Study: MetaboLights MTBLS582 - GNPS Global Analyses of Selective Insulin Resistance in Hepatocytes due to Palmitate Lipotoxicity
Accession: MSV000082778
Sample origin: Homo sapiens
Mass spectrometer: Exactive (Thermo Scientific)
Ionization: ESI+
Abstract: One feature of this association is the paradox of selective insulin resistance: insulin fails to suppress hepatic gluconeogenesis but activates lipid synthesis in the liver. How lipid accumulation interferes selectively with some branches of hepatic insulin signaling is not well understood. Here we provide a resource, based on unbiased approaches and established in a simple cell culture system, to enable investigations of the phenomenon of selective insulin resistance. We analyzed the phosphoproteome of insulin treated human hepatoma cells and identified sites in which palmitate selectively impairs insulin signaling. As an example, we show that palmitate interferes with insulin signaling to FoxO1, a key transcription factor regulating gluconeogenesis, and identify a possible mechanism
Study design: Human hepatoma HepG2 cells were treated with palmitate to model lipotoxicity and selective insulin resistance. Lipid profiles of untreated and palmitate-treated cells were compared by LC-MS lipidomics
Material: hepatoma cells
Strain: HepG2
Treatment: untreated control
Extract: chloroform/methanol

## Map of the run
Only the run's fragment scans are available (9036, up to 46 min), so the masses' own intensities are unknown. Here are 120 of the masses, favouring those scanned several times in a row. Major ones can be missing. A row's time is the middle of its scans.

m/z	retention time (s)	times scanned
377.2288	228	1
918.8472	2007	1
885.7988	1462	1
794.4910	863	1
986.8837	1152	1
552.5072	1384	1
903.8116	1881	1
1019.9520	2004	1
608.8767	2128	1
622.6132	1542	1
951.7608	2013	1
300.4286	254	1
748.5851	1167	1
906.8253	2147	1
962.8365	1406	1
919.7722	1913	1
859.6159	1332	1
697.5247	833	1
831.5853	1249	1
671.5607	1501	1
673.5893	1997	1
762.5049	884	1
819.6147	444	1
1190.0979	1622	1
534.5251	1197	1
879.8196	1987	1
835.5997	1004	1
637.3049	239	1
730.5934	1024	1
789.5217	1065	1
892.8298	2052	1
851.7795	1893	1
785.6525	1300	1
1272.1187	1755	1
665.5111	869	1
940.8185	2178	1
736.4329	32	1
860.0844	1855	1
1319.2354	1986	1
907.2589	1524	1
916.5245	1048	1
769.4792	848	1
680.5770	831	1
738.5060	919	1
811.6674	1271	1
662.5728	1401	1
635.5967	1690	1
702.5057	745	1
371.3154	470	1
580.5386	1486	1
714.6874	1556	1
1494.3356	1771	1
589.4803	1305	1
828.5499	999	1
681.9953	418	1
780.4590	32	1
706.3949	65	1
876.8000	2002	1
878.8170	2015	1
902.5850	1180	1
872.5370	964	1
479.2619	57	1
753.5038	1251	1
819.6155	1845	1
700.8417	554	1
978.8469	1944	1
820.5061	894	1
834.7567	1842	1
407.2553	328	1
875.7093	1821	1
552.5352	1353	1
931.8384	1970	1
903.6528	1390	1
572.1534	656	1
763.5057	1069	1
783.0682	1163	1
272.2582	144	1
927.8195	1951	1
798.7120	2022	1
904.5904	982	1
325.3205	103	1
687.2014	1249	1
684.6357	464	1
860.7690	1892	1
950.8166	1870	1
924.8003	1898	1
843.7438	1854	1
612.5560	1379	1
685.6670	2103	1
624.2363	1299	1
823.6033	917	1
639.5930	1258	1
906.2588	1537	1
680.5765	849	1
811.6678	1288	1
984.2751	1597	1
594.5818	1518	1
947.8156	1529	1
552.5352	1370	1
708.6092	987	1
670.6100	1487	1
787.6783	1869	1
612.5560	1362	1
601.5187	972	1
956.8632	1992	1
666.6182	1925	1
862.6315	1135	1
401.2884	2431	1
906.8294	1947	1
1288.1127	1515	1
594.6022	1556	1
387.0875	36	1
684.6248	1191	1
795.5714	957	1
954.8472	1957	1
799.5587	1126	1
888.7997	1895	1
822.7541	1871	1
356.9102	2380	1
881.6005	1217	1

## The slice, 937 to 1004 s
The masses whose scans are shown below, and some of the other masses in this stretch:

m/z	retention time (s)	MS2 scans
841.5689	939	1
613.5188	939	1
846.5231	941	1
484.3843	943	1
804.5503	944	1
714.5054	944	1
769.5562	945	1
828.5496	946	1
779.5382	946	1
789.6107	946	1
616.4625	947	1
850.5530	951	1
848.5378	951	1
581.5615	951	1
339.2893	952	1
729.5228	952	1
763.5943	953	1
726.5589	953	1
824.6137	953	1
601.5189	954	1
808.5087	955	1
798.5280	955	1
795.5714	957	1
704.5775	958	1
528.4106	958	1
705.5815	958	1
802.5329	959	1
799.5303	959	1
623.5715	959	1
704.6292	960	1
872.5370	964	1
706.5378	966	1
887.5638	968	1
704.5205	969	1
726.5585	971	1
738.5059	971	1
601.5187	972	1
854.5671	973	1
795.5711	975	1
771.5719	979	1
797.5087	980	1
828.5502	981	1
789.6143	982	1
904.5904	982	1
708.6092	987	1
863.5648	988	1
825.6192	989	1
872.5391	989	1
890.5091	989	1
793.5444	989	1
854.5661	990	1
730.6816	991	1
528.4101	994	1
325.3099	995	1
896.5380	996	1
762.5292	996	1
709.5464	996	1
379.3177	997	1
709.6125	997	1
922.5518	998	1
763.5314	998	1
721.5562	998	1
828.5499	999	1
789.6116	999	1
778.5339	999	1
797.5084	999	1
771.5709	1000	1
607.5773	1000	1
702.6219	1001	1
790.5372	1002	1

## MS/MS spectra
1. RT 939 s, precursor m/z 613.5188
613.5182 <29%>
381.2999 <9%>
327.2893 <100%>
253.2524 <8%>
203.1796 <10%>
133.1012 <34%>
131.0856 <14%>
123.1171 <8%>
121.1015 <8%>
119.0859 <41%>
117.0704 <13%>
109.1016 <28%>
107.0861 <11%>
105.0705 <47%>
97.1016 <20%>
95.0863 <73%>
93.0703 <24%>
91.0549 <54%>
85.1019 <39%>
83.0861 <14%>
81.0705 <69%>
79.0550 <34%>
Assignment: Composition C40H69O4+; not identified further. Confidence 1.00.
Peak assignments:
- 79.0550 C6H7+
- 81.0705 C6H9+
- 83.0861 C6H11+
- 85.1019 C6H13+
- 91.0549 C7H7+
- 93.0703 C7H9+
- 95.0863 C7H11+
- 97.1016 C7H13+
- 105.0705 C8H9+
- 107.0861 C8H11+
- 109.1016 C8H13+
- 117.0704 C9H9+
- 119.0859 C9H11+
- 121.1015 C9H13+
- 123.1171 C9H15+
- 131.0856 C10H11+
- 133.1012 C10H13+
- 203.1796 C15H23+
- 613.5182 C40H69O4+ (precursor)

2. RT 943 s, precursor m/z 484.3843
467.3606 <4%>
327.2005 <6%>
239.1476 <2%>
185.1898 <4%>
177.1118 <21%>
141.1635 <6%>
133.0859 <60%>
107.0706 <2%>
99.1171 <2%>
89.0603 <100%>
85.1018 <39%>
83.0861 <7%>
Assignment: [M+NH4]+ of C24H50O8; a weak lead is CCCCCCCCCCOCCOCCOCCOCCOCCOCCOCCO or something close to it. Confidence 0.54. Likely class: Organooxygen compounds.
Peak assignments:
- 83.0861 C6H11+
- 85.1018 C6H13+
- 89.0603 C4H9O2+
- 133.0859 C6H13O3+
- 141.1635 C10H21+
- 177.1118 C8H17O4+
- 185.1898 C12H25O+

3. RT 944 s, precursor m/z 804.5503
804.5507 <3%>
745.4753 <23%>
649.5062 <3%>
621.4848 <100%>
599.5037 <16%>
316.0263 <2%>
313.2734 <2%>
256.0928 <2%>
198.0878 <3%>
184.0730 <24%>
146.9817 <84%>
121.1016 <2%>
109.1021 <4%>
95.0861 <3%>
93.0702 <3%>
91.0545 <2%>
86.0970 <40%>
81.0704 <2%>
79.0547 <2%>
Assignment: Composition C44H80NNaO8P+; not identified further. Confidence 0.99. Likely class: Glycerophospholipids.
Peak assignments:
- 86.0970 C5H12N+
- 146.9817 C2H5NaO4P+
- 804.5507 C44H80NNaO8P+ (precursor)

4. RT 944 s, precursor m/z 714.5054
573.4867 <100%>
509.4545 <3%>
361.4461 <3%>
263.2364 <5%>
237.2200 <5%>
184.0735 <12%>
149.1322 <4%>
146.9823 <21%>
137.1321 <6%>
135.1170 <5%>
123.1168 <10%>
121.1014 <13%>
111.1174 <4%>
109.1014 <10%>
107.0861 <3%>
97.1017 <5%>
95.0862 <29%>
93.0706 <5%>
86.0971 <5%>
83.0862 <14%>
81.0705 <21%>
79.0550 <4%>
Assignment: Composition C39H73NO8P+; not identified further.

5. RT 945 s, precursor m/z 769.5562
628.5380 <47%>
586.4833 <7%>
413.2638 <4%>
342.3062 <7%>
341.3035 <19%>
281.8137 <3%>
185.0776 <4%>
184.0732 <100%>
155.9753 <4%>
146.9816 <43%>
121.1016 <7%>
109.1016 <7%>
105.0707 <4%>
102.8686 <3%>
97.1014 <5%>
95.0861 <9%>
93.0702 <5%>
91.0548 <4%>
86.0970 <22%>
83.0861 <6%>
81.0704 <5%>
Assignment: Losses from the precursor: C2H8NO4P to 628.5380. Fragments with one fitting formula: 121.1016 C9H13+, 109.1016 C8H13+, 97.1014 C7H13+, 95.0861 C7H11+, 86.0970 C5H12N+, 83.0861 C6H11+, 81.0704 C6H9+.

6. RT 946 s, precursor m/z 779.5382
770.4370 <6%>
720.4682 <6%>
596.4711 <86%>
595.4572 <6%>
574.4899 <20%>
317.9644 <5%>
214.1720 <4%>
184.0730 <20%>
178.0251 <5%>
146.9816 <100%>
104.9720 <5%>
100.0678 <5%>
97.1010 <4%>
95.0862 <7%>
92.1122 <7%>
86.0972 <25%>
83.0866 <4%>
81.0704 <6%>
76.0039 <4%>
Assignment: Tentatively the lipid PC 34:3 (C42H78NO8P, [M+Na]+). What was isolated is the M+1 isotope of that ion. Confidence 0.68.

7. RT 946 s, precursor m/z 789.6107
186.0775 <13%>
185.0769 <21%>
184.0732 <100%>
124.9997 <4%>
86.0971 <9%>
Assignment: Ion formula probably C43H86N2O8P+. Another ion of the same compound would help confirm this. Confidence 0.84.
Peak assignments:
- 86.0971 C5H12N+
- 124.9997 C2H6O4P+
- 184.0732 C5H15NO4P+

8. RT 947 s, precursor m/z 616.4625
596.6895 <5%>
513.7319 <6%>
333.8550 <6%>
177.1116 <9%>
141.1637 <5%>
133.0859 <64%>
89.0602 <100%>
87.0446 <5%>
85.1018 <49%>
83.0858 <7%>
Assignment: [M+NH4]+ of C30H62O11; a weak lead is CCCCCCCCCCOCCOCCOCCOCCOCCOCCOCCOCCOCCOCCO or something close to it. Confidence 0.52.
Possible structures for C30H62O11 [M+NH4]+ (probability):
- 0.37 CCCCCCCCCCOCCOCCOCCOCCOCCOCCOCCOCCOCCOCCO
- 0.63 none of these
Peak assignments:
- 83.0858 C6H11+
- 85.1018 C6H13+
- 87.0446 C4H7O2+
- 89.0602 C4H9O2+
- 133.0859 C6H13O3+
- 141.1637 C10H21+

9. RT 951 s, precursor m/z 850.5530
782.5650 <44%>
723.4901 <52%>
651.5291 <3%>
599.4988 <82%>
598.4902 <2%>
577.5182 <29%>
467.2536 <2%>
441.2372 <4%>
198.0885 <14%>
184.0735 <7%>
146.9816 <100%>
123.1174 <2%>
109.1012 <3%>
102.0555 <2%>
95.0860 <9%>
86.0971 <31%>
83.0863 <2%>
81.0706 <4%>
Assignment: Fragments with one fitting formula: 95.0860 C7H11+, 86.0971 C5H12N+.

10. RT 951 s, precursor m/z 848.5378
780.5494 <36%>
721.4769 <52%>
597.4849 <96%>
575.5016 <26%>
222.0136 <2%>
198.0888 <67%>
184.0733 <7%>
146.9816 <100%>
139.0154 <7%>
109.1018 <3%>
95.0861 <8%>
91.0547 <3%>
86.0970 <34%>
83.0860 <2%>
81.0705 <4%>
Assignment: Fragments with one fitting formula: 95.0861 C7H11+, 86.0970 C5H12N+.

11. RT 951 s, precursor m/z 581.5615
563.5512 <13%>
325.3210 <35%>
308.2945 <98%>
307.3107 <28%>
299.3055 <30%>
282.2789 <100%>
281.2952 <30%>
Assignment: C36H73N2O3+; most likely C36H72N2O3 as [M+H]+. No structure assigned.

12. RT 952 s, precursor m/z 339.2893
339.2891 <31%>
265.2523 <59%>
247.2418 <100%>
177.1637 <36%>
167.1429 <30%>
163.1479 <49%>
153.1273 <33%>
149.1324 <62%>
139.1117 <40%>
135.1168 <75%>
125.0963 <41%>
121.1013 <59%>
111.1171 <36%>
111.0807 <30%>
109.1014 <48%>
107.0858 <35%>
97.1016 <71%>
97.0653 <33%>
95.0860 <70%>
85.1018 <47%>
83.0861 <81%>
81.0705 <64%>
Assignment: Composition C21H39O3+; not identified further. Confidence 1.00. Likely class: Glycerolipids. May be an in-source fragment.
Peak assignments:
- 81.0705 C6H9+
- 83.0861 C6H11+
- 85.1018 C6H13+
- 95.0860 C7H11+
- 97.0653 C6H9O+
- 97.1016 C7H13+
- 107.0858 C8H11+
- 109.1014 C8H13+
- 111.0807 C7H11O+
- 111.1171 C8H15+
- 121.1013 C9H13+
- 125.0963 C8H13O+
- 135.1168 C10H15+
- 139.1117 C9H15O+
- 149.1324 C11H17+
- 153.1273 C10H17O+
- 163.1479 C12H19+
- 167.1429 C11H19O+
- 177.1637 C13H21+
- 339.2891 C21H39O3+ (precursor)

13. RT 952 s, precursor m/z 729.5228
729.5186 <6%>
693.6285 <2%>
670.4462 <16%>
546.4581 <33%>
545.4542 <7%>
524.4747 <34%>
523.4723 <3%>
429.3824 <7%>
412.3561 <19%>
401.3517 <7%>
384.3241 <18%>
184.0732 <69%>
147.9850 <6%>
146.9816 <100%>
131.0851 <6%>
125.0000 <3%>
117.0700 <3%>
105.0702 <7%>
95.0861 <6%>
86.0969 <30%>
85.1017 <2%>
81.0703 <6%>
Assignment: [M+Na]+ of C38H76NO8P; a weak lead is CCCCCCCCCCCCCC(=O)OCC(OC(=O)CCCCCCCCCCCCC)C(CC)OP(=O)([O-])OCC[N+](C)(C)C or something close to it. What was isolated is the M+1 isotope of that ion. Confidence 0.52.

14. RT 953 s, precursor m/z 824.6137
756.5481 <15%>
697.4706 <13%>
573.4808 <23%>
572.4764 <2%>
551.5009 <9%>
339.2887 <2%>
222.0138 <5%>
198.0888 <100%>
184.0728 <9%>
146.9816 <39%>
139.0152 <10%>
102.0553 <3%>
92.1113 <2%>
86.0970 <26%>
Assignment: Ion formula probably C47H87NO8P+.
Peak assignments:
- 86.0970 C5H12N+
- 139.0152 C3H8O4P+
- 198.0888 C6H17NO4P+
- 697.4706 C38H68NO8P+•
- 756.5481 C46H77O6P+•

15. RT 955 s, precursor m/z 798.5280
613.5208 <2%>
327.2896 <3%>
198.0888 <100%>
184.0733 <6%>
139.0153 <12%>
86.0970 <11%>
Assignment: Ion formula probably C43H77NO10P+. Confidence 0.65.
Peak assignments:
- 86.0970 C5H12N+
- 139.0153 C3H8O4P+
- 184.0733 C5H15NO4P+
- 198.0888 C6H17NO4P+

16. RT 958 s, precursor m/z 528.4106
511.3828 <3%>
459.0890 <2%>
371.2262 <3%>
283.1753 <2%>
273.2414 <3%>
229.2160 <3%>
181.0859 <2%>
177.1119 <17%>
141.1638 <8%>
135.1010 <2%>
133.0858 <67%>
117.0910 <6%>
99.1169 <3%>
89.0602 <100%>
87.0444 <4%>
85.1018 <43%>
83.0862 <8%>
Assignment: [M+NH4]+ of C26H54O9; a weak lead is CCCCCCCCCCOCCOCCOCCOCCOCCOCCOCCOCCO or something close to it. Confidence 0.70.
Peak assignments:
- 83.0862 C6H11+
- 85.1018 C6H13+
- 89.0602 C4H9O2+
- 117.0910 C6H13O2+
- 133.0858 C6H13O3+
- 141.1638 C10H21+
- 177.1119 C8H17O4+

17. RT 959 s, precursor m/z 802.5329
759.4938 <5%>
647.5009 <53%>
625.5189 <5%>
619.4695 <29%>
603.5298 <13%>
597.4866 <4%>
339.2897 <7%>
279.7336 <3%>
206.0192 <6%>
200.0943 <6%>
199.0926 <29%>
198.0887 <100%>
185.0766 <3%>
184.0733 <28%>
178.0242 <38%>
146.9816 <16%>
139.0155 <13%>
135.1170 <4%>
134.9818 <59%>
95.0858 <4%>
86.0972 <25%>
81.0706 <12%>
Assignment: Fragments with one fitting formula: 86.0972 C5H12N+, 81.0706 C6H9+.

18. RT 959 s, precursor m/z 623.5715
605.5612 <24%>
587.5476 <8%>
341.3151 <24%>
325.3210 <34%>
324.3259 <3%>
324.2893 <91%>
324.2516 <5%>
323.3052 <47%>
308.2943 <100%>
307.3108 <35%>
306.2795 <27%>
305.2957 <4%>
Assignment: C38H75N2O4+; most likely C38H74N2O4 as [M+H]+. No structure assigned.

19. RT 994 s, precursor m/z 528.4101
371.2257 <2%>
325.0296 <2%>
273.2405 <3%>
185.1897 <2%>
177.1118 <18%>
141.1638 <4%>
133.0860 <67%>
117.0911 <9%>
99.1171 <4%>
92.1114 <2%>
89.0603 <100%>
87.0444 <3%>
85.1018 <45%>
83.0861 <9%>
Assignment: [M+NH4]+ of C26H54O9; a weak lead is CCCCCCCCCCOCCOCCOCCOCCOCCOCCOCCOCCO or something close to it. Confidence 0.52.
Possible structures for C26H54O9 [M+NH4]+ (probability):
- 0.47 CCCCCCCCCCOCCOCCOCCOCCOCCOCCOCCOCCO
- 0.08 CC(C)CCCCCCCOCCOCCOCCOCCOCCOCCOCCOCCO
- 0.04 CCCCCC(CCC)COCCOCCOCCOCCOCCOCCOCCOCCO
- 0.41 none of these
Peak assignments:
- 83.0861 C6H11+
- 85.1018 C6H13+
- 89.0603 C4H9O2+
- 99.1171 C7H15+
- 117.0911 C6H13O2+
- 133.0860 C6H13O3+
- 177.1118 C8H17O4+

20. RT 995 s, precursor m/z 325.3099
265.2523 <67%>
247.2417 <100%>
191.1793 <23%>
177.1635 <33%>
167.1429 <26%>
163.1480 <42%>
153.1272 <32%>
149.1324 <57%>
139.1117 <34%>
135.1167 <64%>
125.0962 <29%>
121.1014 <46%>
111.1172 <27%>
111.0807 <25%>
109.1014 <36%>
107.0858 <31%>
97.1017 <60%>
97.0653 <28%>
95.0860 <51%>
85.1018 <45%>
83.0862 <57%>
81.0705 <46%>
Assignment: Composition C21H41O2+; not identified further. Confidence 1.00. Likely class: Fatty Acyls.
Peak assignments:
- 81.0705 C6H9+
- 83.0862 C6H11+
- 85.1018 C6H13+
- 95.0860 C7H11+
- 97.0653 C6H9O+
- 97.1017 C7H13+
- 107.0858 C8H11+
- 109.1014 C8H13+
- 111.0807 C7H11O+
- 111.1172 C8H15+
- 121.1014 C9H13+
- 125.0962 C8H13O+
- 135.1167 C10H15+
- 139.1117 C9H15O+
- 149.1324 C11H17+
- 153.1272 C10H17O+
- 163.1480 C12H19+
- 167.1429 C11H19O+
- 177.1635 C13H21+

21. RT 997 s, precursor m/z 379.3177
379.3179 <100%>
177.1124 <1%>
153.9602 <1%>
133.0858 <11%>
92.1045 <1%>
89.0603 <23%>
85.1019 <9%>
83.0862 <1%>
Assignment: Ion formula probably C22H44NaO3+. Confidence 0.59.
Peak assignments:
- 85.1019 C6H13+
- 379.3179 C22H44NaO3+ (precursor)

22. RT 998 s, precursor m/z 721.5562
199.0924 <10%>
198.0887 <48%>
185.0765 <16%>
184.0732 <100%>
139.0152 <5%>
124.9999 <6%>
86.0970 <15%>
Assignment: Ion formula probably C39H79NO8P+. What was isolated is the M+1 isotope of that ion. Confidence 0.56.

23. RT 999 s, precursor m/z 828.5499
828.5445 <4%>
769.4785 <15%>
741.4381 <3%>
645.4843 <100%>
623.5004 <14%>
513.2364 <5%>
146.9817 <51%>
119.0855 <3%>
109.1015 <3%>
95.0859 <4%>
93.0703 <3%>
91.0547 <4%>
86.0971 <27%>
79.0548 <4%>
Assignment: C46H80NNaO8P+; most likely C46H80NO8P as [M+Na]+. No structure assigned. Confidence 0.86.
Peak assignments:
- 86.0971 C5H12N+
- 91.0547 C7H7+
- 146.9817 C2H5NaO4P+
- 645.4843 C34H71NaO7P+
- 769.4785 C43H71NaO8P+ (C3H9N lost)
- 828.5445 C46H80NNaO8P+ (precursor)

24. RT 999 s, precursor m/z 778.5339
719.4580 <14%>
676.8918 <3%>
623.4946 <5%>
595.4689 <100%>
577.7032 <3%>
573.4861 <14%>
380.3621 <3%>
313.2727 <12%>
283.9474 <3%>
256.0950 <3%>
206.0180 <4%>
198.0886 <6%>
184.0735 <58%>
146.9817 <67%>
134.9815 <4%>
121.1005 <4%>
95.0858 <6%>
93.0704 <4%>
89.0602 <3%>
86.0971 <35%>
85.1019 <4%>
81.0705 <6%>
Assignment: Composition C42H78NNaO8P+; not identified further. Confidence 0.97.
Peak assignments:
- 81.0705 C6H9+
- 86.0971 C5H12N+
- 95.0858 C7H11+
- 134.9815 CH5NaO4P+
- 146.9817 C2H5NaO4P+
- 573.4861 C35H66NaO4+

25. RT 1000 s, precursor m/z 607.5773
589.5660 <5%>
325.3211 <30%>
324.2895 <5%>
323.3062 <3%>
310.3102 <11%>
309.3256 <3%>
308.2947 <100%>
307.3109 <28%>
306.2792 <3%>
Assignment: C38H75N2O3+; most likely C38H74N2O3 as [M+H]+. No structure assigned.

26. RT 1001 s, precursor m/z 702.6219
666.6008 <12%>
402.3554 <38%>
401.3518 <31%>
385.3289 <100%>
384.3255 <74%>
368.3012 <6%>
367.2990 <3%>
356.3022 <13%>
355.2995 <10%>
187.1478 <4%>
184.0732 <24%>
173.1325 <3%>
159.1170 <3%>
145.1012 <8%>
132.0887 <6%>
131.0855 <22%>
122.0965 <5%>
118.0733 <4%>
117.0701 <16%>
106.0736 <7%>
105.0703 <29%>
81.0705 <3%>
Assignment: Fragments with one fitting formula: 131.0855 C10H11+, 117.0701 C9H9+, 105.0703 C8H9+.

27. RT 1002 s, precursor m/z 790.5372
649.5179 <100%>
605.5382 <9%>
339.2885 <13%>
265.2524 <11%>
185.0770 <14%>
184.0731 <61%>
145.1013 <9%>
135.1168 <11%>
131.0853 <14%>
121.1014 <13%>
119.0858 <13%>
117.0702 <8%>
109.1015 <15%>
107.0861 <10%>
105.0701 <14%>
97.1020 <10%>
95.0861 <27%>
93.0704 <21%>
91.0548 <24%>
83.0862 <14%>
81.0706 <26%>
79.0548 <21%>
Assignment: Composition C45H77NO8P+; not identified further. Confidence 1.00.
Peak assignments:
- 79.0548 C6H7+
- 81.0706 C6H9+
- 83.0862 C6H11+
- 91.0548 C7H7+
- 93.0704 C7H9+
- 95.0861 C7H11+
- 97.1020 C7H13+
- 105.0701 C8H9+
- 107.0861 C8H11+
- 109.1015 C8H13+
- 117.0702 C9H9+
- 119.0858 C9H11+
- 121.1014 C9H13+
- 131.0853 C10H11+
- 135.1168 C10H15+
- 145.1013 C11H13+
- 184.0731 C5H15NO4P+

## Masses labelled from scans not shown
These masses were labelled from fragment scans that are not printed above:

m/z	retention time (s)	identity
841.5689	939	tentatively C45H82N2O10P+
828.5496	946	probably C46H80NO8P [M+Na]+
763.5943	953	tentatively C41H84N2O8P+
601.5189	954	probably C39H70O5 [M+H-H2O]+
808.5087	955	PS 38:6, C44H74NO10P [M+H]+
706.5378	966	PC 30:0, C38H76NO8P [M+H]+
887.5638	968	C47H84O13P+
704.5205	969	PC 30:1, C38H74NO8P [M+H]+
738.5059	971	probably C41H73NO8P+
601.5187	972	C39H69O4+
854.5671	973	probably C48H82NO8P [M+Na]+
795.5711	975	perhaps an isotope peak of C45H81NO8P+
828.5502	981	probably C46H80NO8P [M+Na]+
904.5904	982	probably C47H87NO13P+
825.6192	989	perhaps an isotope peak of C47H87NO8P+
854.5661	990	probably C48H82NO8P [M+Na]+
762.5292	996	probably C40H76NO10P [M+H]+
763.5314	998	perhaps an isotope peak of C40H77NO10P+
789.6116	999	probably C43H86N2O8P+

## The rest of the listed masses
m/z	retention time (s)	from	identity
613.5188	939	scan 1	C40H69O4+
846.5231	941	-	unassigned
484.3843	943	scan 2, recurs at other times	tentatively CCCCCCCCCCOCCOCCOCCOCCOCCOCCOCCO or an isomer, C24H50O8 [M+NH4]+, usually a lab contaminant (perhaps background, or a peak's tail)
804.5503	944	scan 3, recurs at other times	C44H80NNaO8P+ (perhaps background, or a peak's tail)
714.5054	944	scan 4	probably C39H73NO8P+
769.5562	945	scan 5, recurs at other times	unassigned (perhaps background, or a peak's tail)
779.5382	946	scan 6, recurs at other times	perhaps an isotope peak of C42H78NNaO8P+ (perhaps background, or a peak's tail)
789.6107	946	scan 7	tentatively C43H86N2O8P+
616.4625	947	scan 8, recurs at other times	tentatively CCCCCCCCCCOCCOCCOCCOCCOCCOCCOCCOCCOCCOCCO or an isomer, C30H62O11 [M+NH4]+, usually a lab contaminant (perhaps background, or a peak's tail)
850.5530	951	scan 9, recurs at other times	unassigned (perhaps background, or a peak's tail)
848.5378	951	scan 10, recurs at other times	unassigned (perhaps background, or a peak's tail)
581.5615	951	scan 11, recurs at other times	probably C36H72N2O3 [M+H]+ (perhaps background, or a peak's tail)
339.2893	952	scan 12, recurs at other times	C21H39O3+ (perhaps background, or a peak's tail)
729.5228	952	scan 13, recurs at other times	perhaps an isotope peak of C38H76NNaO8P+ (perhaps background, or a peak's tail)
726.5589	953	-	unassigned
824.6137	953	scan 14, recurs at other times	tentatively C47H87NO8P+ (perhaps background, or a peak's tail)
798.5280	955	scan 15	tentatively C43H77NO10P+
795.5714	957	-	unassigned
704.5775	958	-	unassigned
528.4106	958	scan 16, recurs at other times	tentatively CCCCCCCCCCOCCOCCOCCOCCOCCOCCOCCOCCO or an isomer, C26H54O9 [M+NH4]+, usually a lab contaminant (perhaps background, or a peak's tail)
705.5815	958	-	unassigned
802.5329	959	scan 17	unassigned
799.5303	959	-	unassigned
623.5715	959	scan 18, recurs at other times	probably C38H74N2O4 [M+H]+ (perhaps background, or a peak's tail)
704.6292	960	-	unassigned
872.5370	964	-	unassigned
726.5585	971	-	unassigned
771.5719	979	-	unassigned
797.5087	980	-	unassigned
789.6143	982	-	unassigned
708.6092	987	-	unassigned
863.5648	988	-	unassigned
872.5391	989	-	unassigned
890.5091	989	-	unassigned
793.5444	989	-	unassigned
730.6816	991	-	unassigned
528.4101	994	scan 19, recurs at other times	tentatively CCCCCCCCCCOCCOCCOCCOCCOCCOCCOCCOCCO or an isomer, C26H54O9 [M+NH4]+, usually a lab contaminant (perhaps background, or a peak's tail)
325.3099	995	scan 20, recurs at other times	C21H41O2+ (perhaps background, or a peak's tail)
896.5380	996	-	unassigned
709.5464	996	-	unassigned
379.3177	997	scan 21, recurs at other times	tentatively C22H44NaO3+ (perhaps background, or a peak's tail)
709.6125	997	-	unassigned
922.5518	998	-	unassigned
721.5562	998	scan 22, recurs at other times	perhaps an isotope peak of C39H79NO8P+ (perhaps background, or a peak's tail)
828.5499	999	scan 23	probably C46H80NO8P [M+Na]+
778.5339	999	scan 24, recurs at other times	C42H78NNaO8P+ (perhaps background, or a peak's tail)
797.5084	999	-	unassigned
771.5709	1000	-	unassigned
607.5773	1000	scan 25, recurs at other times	probably C38H74N2O3 [M+H]+ (perhaps background, or a peak's tail)
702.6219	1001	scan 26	unassigned
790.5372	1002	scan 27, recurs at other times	C45H77NO8P+ (perhaps background, or a peak's tail)